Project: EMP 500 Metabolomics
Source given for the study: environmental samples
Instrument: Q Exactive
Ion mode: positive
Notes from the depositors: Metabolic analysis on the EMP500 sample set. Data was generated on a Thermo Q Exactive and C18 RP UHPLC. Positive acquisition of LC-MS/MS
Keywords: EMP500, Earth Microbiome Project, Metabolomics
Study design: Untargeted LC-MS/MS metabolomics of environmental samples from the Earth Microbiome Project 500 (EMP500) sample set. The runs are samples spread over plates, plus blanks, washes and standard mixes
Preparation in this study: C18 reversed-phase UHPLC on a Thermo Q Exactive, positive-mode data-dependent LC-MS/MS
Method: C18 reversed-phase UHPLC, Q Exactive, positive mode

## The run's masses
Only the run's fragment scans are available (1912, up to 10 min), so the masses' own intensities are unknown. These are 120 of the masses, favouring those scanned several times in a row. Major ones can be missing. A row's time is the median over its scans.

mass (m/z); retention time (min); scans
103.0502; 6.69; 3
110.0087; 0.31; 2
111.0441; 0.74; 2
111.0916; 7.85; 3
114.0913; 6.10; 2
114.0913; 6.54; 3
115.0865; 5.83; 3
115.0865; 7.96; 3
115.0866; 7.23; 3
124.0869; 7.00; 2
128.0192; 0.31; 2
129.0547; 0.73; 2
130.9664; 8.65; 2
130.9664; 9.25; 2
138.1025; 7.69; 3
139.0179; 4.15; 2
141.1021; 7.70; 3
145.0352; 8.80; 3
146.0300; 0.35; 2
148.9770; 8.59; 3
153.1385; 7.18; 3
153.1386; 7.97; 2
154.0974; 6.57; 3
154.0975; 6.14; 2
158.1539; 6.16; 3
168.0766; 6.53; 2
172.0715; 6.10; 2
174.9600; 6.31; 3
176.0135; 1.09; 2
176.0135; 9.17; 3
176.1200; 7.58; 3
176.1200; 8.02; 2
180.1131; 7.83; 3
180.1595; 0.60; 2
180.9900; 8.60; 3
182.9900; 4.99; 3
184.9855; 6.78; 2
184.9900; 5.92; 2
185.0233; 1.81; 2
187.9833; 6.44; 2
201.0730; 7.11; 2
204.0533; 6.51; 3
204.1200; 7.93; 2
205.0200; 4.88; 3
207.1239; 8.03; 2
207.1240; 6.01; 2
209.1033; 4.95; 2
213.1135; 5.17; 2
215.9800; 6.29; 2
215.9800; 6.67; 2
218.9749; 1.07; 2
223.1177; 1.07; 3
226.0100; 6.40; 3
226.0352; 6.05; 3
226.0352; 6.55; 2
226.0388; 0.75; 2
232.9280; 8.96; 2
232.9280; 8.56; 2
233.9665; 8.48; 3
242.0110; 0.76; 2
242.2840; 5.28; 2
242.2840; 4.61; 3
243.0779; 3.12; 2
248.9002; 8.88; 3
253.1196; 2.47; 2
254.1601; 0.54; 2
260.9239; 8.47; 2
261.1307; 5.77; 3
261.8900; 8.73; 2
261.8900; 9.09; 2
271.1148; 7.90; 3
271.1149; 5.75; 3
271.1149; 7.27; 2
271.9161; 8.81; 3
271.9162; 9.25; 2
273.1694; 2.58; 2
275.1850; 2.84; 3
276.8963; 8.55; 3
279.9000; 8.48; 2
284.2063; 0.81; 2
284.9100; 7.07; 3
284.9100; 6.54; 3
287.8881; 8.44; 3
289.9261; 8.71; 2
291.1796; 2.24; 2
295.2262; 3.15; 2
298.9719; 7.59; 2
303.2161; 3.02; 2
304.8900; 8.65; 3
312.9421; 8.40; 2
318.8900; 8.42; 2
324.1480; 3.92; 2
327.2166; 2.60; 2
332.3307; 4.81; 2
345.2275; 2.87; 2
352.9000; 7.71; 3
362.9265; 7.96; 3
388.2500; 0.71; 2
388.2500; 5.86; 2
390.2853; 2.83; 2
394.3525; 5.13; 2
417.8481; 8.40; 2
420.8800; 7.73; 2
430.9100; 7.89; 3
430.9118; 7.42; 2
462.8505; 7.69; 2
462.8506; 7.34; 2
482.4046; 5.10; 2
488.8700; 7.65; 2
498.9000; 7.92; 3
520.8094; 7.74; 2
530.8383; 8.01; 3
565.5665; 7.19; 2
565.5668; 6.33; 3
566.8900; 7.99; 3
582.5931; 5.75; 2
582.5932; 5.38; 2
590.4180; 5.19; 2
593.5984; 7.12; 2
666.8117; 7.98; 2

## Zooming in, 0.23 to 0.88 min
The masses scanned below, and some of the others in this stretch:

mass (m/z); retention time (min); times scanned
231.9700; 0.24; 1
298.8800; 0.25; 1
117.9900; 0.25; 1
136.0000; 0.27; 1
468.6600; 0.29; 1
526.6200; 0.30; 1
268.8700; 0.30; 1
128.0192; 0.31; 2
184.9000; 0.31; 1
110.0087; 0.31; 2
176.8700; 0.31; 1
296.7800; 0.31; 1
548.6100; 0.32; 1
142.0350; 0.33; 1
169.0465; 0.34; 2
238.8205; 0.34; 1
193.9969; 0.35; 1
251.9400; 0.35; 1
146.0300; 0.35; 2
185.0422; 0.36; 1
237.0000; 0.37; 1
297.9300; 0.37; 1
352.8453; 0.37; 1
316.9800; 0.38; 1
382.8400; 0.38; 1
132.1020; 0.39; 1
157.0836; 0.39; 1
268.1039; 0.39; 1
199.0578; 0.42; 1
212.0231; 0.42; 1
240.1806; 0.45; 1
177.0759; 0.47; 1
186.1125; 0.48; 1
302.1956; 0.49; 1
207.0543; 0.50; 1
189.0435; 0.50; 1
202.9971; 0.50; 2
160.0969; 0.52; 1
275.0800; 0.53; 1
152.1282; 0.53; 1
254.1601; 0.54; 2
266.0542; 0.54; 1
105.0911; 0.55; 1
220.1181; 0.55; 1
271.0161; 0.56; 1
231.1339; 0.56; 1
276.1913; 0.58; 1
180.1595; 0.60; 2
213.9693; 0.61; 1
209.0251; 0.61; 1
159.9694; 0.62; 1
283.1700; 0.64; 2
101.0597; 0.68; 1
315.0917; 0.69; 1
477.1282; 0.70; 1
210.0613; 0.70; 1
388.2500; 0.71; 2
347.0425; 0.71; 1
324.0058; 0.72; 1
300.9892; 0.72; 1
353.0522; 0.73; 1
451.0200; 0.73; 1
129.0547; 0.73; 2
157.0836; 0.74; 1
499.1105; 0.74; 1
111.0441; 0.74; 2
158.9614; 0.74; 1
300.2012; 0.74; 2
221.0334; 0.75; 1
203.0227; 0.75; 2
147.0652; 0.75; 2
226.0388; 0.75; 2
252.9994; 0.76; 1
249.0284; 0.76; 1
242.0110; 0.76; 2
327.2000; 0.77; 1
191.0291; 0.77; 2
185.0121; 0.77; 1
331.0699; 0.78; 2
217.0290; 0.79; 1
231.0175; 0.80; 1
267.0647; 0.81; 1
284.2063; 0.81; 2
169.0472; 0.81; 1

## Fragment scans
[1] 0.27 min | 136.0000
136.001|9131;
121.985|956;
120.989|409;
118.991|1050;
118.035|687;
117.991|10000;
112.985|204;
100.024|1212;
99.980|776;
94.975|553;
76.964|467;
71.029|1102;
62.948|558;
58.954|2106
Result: The ion is C4H3NNaO3+. Possibly formed in the source. Confidence 0.92.
Annotated peaks: 94.975: C2NaO3+; 117.991: C4HNNaO2+; 121.985: C3HNNaO3+; 136.001: C4H3NNaO3+ (precursor)

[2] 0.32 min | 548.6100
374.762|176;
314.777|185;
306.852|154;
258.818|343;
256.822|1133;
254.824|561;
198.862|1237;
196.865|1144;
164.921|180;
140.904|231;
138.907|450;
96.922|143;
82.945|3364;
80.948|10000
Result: Reads as inorganic or metal-containing ion. Confidence 0.80.

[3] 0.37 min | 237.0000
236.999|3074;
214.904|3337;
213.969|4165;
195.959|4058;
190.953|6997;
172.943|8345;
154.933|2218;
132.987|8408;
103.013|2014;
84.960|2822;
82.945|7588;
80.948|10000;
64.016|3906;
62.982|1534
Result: Reads as inorganic or metal-containing ion. Confidence 0.65.

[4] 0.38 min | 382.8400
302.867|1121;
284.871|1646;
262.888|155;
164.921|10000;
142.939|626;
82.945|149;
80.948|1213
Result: Reads as inorganic or metal-containing ion. Confidence 0.80.

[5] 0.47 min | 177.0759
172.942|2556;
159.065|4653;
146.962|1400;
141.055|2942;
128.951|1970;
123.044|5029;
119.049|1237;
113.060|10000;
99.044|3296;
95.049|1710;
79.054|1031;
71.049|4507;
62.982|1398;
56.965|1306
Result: Ion C7H13O5+, likely [M+H]+ of C7H12O5; structure open. Confidence 0.99.
Annotated peaks: 71.049: C4H7O+; 79.054: C6H7+; 95.049: C6H7O+; 99.044: C5H7O2+; 113.060: C6H9O2+; 123.044: C7H7O2+; 141.055: C7H9O3+; 159.065: C7H11O4+

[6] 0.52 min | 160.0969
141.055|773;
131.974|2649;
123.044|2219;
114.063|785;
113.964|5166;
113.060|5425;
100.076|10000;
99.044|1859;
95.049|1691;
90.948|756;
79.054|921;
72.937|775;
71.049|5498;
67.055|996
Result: The ion is C7H14NO3+. Confidence 1.00.
Annotated peaks: 67.055: C5H7+; 71.049: C4H7O+; 79.054: C6H7+; 95.049: C6H7O+; 99.044: C5H7O2+; 113.060: C6H9O2+

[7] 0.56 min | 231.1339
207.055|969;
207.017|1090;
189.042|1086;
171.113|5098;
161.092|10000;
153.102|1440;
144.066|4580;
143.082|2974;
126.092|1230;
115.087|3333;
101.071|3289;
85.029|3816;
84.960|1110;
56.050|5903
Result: The ion is C10H19N2O4+. Confidence 1.00. Class: Carboxylic acids and derivatives.
Annotated peaks: 56.050: C3H6N+; 85.029: C4H5O2+; 101.071: C4H9N2O+; 115.087: C5H11N2O+; 126.092: C7H12NO+; 143.082: C6H11N2O2+; 144.066: C6H10NO3+; 153.102: C8H13N2O+; 161.092: C6H13N2O3+; 171.113: C8H15N2O2+

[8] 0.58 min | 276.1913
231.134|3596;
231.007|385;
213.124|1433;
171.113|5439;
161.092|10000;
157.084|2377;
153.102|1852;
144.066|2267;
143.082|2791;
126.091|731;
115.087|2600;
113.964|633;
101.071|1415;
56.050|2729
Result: Formula candidates: C12H26N3O4+ 0.34. Precursor loses C2H7N to 231.134. By mass alone: 161.092 C6H13N2O3+, 144.066 C6H10NO3+, 143.082 C6H11N2O2+, 115.087 C5H11N2O+, 101.071 C4H9N2O+, 56.050 C3H6N+.

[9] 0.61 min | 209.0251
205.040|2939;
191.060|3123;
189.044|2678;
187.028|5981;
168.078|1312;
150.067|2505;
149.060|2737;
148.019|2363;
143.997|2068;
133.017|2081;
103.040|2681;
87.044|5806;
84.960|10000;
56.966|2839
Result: By mass alone: 103.040 C4H7O3+.

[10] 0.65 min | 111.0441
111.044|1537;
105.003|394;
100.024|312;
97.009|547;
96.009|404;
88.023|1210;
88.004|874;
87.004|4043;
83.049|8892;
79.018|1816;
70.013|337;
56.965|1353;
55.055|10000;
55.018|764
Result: The ion is C6H7O2+. Possibly formed in the source. Confidence 0.98.
Annotated peaks: 55.018: C3H3O+; 55.055: C4H7+; 79.018: C5H3O+; 83.049: C5H7O+; 111.044: C6H7O2+ (precursor)

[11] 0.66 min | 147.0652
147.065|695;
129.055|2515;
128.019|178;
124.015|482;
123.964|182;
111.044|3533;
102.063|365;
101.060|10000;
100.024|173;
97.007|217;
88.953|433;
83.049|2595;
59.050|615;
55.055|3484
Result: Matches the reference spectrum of adipic acid. Formula C6H10O4, ion [M+H]+, structure O=C(O)CCCCC(=O)O. Class: Fatty Acyls.
Annotated peaks: 55.055: C4H7+; 59.050: C3H7O+; 83.049: C5H7O+; 101.060: C5H9O2+; 111.044: C6H7O2+; 129.055: C6H9O3+; 147.065: C6H11O4+ (precursor)

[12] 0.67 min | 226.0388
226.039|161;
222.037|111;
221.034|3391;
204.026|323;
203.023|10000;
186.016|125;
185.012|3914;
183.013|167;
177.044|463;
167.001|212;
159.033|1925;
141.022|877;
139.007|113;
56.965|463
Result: Likely calcium adduct ion: CaC8H12NO4+. Confidence 0.88.

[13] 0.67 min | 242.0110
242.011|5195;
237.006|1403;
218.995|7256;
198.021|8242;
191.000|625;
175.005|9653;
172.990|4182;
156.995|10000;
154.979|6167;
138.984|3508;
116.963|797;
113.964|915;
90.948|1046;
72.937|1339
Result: Likely iron adduct ion: FeC8H12NO4+. Confidence 0.91.

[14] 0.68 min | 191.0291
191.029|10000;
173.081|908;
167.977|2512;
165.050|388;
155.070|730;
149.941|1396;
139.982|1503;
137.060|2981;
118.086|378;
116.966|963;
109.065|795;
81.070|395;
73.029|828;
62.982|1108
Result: Comes out with scan 11, and the two masses fit one molecule, C6H10O4, as [M+H]+ there and [M+2Na-H]+ here. From this scan alone: Reads as inorganic or metal-containing ion. This scan alone may not settle the call. Confidence 0.78.

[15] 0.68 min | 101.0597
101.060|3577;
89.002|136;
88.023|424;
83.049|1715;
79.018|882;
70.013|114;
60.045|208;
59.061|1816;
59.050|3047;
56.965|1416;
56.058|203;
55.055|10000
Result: C5H8O2, seen as [M+H]+. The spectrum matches 5-valerolactone, O=C1CCCCO1 (MSI level 2).
Annotated peaks: 55.055: C4H7+; 59.050: C3H7O+; 83.049: C5H7O+; 101.060: C5H9O2+ (precursor)

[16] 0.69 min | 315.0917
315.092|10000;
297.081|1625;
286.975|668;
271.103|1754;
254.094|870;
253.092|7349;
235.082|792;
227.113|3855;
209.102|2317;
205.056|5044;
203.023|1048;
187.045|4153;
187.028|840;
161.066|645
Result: Precursor loses H2O to 297.081, CO2 to 271.103.

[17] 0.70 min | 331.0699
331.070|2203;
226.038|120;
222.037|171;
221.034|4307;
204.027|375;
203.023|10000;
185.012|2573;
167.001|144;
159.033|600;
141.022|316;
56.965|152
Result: Formula candidates: C10H21O8P2+ 0.10. Precursor loses C6H10O4 to 185.012.

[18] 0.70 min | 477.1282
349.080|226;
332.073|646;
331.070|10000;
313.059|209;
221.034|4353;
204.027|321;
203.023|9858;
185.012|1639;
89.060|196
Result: Reads as metal adduct ion. Confidence 0.73.

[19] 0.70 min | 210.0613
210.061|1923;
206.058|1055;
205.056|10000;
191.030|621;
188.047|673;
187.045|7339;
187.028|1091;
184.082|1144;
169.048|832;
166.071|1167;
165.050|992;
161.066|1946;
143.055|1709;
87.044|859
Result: Precursor loses CO2 to 166.071.

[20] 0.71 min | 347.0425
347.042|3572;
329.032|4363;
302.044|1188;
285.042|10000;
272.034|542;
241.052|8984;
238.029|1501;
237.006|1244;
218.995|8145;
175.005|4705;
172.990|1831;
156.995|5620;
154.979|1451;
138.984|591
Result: Reads as metal adduct ion. Confidence 0.59.

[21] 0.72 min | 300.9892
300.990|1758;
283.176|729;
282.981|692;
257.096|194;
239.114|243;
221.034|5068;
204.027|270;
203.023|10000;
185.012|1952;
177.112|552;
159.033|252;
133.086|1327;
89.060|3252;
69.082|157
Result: Precursor loses SO3 to 221.034. By mass alone: 89.060 C4H9O2+. Often a marker: 89.060 (polyethylene glycol unit); isomers are possible.

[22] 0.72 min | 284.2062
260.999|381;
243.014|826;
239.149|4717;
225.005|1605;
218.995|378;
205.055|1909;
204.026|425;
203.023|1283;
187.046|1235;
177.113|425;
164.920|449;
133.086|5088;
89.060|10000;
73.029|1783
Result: Ion C12H30NO6+, likely [M+NH4]+ of C12H26O6; structure open. Confidence 0.86. Class: Organooxygen compounds. This scan alone may not settle the call.
Annotated peaks: 73.029: C3H5O2+; 89.060: C4H9O2+; 133.086: C6H13O3+; 239.149: C10H23O6+
Candidates for C12H26O6 [M+NH4]+, with the chance of each: 3,6,9,12,15-Pentaoxaheptadecan-1-ol, CCOCCOCCOCCOCCOCCO, p=0.49; other, p=0.51

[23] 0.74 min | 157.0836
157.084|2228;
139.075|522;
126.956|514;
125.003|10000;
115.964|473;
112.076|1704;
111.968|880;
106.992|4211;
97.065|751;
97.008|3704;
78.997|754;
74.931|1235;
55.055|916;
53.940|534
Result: Best ion formula, uncertain: C6H14NaO3+. Some main peaks are unassigned, so the spectrum may be mixed.

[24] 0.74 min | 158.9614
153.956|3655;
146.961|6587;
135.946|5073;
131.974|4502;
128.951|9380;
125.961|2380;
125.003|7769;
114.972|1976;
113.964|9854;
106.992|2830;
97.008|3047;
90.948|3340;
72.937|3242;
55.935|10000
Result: Reads as salt cluster ion. Confidence 0.80.

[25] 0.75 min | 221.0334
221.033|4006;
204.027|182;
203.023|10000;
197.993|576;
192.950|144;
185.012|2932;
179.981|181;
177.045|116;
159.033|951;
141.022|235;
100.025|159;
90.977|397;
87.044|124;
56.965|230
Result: Reads as metal adduct ion. Confidence 0.81.

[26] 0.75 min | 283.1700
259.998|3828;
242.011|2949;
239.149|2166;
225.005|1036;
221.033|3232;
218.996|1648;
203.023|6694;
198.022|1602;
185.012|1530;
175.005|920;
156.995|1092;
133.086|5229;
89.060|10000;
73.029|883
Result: By mass alone: 133.086 C6H13O3+, 89.060 C4H9O2+, 73.029 C3H5O2+. Often a marker: 133.086 (polyethylene glycol unit), 89.060 (polyethylene glycol unit); isomers are possible.

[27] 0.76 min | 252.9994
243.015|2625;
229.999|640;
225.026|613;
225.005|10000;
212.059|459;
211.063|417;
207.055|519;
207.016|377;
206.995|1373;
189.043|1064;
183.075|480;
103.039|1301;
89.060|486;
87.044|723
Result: Formula candidates: C11H9O3S2+ 0.13. Precursor loses CO to 225.005, CH2O2 to 206.995. By mass alone: 87.044 C4H7O2+.

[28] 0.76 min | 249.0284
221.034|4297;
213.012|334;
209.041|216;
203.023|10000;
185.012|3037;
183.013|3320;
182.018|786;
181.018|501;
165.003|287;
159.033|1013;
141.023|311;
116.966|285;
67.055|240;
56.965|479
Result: Precursor loses CO to 221.034, CH2O2 to 203.023, CH2O2 + H2O to 185.012.

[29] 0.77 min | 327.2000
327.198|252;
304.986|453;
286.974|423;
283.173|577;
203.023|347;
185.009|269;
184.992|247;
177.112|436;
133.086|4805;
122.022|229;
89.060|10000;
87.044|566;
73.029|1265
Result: [M+H]+ of C14H30O8, probably heptaethylene glycol, OCCOCCOCCOCCOCCOCCOCCO. Confidence 0.73. Class: Organooxygen compounds.
Annotated peaks: 73.029: C3H5O2+; 87.044: C4H7O2+; 89.060: C4H9O2+ (*CCOCCO); 133.086: C6H13O3+ (*CCOCCOCCO); 177.112: C8H17O4+ (*CCOCCOCCOCCO); 327.198: C14H31O8+ (precursor)
Candidates for C14H30O8 [M+H]+, with the chance of each: heptaethylene glycol, OCCOCCOCCOCCOCCOCCOCCO, p=0.73; other, p=0.27

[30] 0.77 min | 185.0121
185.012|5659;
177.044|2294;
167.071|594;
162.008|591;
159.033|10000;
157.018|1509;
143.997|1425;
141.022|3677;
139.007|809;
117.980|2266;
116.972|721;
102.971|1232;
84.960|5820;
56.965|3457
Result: Likely calcium adduct ion: CaC6H9O4+. Confidence 0.57.

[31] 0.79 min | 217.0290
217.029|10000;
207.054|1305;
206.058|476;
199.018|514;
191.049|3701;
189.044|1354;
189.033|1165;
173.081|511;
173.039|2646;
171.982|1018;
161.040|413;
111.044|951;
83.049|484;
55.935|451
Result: Precursor loses H2O to 199.018, CO2 to 173.039. By mass alone: 111.044 C6H7O2+, 83.049 C5H7O+.

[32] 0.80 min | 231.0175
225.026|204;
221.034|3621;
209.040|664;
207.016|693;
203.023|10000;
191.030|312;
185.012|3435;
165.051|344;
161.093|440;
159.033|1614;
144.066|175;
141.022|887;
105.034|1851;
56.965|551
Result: Precursor loses CO to 203.023, CH2O2 to 185.012.

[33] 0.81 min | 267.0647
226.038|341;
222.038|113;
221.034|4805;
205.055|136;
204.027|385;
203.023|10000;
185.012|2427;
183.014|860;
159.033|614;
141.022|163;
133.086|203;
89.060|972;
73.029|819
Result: By mass alone: 89.060 C4H9O2+, 73.029 C3H5O2+.

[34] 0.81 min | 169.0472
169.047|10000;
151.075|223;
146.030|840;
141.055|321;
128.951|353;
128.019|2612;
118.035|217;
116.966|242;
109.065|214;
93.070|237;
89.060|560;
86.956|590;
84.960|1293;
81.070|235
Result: Appears at about the same time as scan 11, and the two masses fit one molecule, C6H10O4, as [M+H]+ there and [M+Na]+ here. The ion is then C6H10NaO4+.

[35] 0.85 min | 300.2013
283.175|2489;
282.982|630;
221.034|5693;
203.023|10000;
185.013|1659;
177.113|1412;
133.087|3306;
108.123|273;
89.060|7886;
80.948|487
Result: Best ion formula, uncertain: C12H30NO7+. This scan alone may not settle the call. Some main peaks are unassigned, so the spectrum may be mixed.

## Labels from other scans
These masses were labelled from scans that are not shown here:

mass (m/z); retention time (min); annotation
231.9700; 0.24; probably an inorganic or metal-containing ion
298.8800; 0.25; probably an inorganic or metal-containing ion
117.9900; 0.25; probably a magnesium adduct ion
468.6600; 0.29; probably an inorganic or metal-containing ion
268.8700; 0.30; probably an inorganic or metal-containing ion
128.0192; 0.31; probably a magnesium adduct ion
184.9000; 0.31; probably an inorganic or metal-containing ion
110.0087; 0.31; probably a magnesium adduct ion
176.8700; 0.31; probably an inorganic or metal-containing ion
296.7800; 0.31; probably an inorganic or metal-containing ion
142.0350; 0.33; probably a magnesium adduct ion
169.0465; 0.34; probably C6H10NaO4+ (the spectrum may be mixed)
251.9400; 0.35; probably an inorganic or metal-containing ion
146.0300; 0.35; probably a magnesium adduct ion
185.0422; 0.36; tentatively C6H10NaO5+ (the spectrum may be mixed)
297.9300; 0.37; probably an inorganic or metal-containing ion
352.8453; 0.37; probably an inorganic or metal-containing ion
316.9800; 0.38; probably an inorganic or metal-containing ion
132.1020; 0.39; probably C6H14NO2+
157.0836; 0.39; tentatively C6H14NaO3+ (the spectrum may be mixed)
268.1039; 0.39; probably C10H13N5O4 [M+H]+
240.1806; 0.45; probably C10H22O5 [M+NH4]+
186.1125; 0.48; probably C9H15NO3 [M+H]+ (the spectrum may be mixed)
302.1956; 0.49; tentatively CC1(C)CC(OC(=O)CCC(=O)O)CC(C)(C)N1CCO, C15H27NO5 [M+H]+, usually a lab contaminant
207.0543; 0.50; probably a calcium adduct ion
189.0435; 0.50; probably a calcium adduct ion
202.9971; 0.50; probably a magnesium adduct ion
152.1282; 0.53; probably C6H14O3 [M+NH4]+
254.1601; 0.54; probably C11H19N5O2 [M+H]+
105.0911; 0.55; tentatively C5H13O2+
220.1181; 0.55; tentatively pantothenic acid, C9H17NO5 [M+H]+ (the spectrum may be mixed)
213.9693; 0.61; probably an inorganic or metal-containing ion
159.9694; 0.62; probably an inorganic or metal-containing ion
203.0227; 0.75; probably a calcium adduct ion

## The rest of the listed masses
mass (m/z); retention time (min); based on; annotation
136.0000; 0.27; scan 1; probably C4H3NNaO3+
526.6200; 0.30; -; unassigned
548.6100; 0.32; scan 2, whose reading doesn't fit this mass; unassigned
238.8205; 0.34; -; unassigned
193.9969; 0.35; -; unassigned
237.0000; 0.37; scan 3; probably an inorganic or metal-containing ion
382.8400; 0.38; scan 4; probably an inorganic or metal-containing ion
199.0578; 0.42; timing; probably [M+Na]+ of the molecule that gives 177.0759 (C7H12O5)
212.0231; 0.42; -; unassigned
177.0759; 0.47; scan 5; probably C7H12O5 [M+H]+
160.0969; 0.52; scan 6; C7H14NO3+
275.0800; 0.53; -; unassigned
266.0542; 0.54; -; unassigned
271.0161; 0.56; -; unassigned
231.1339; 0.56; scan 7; C10H19N2O4+
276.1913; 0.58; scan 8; unassigned
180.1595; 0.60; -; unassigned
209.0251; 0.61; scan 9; unassigned
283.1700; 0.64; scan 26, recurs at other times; unassigned (perhaps background, or a peak's tail)
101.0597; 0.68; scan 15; putatively 5-valerolactone, C5H8O2 [M+H]+
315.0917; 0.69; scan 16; unassigned
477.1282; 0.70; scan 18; probably a metal adduct ion
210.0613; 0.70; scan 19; unassigned
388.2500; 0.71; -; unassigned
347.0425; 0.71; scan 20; probably a metal adduct ion
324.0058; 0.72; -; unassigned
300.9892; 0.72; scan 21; unassigned
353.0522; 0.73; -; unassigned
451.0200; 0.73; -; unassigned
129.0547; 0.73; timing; probably [M+H-H2O]+ of the molecule that gives 147.0652 (putatively adipic acid)
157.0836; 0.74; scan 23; tentatively C6H14NaO3+ (the spectrum may be mixed)
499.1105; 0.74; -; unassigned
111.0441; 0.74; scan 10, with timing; probably [M+H-2H2O]+ of the molecule that gives 147.0652 (putatively adipic acid)
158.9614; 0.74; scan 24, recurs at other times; probably a salt cluster ion (perhaps background, or a peak's tail)
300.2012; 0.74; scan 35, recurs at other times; tentatively C12H30NO7+ (the spectrum may be mixed) (perhaps background, or a peak's tail)
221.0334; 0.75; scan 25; probably a metal adduct ion
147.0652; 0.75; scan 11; putatively adipic acid, C6H10O4 [M+H]+
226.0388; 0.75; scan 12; probably a calcium adduct ion
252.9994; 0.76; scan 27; unassigned
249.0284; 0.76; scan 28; unassigned
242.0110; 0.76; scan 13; probably an iron adduct ion
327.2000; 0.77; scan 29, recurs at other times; likely heptaethylene glycol, C14H30O8 [M+H]+, usually a lab contaminant (perhaps background, or a peak's tail)
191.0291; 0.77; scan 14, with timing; probably [M+2Na-H]+ of the molecule that gives 147.0652 (putatively adipic acid)
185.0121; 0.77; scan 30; probably a calcium adduct ion
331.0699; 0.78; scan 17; unassigned
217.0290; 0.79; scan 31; unassigned
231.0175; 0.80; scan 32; unassigned
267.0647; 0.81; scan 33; unassigned
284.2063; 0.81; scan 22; probably C12H26O6 [M+NH4]+
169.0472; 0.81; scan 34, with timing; probably [M+Na]+ of the molecule that gives 147.0652 (putatively adipic acid)

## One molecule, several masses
- At 0.47 min, 2 masses probably come from one molecule, C7H12O5: 177.0759 [M+H]+ and 199.0578 [M+Na]+.
- At 0.75 min, 5 masses probably come from one molecule, putatively adipic acid (C6H10O4): 147.0652 [M+H]+, 169.0472 [M+Na]+, 129.0547 [M+H-H2O]+, 111.0441 [M+H-2H2O]+ and 191.0291 [M+2Na-H]+.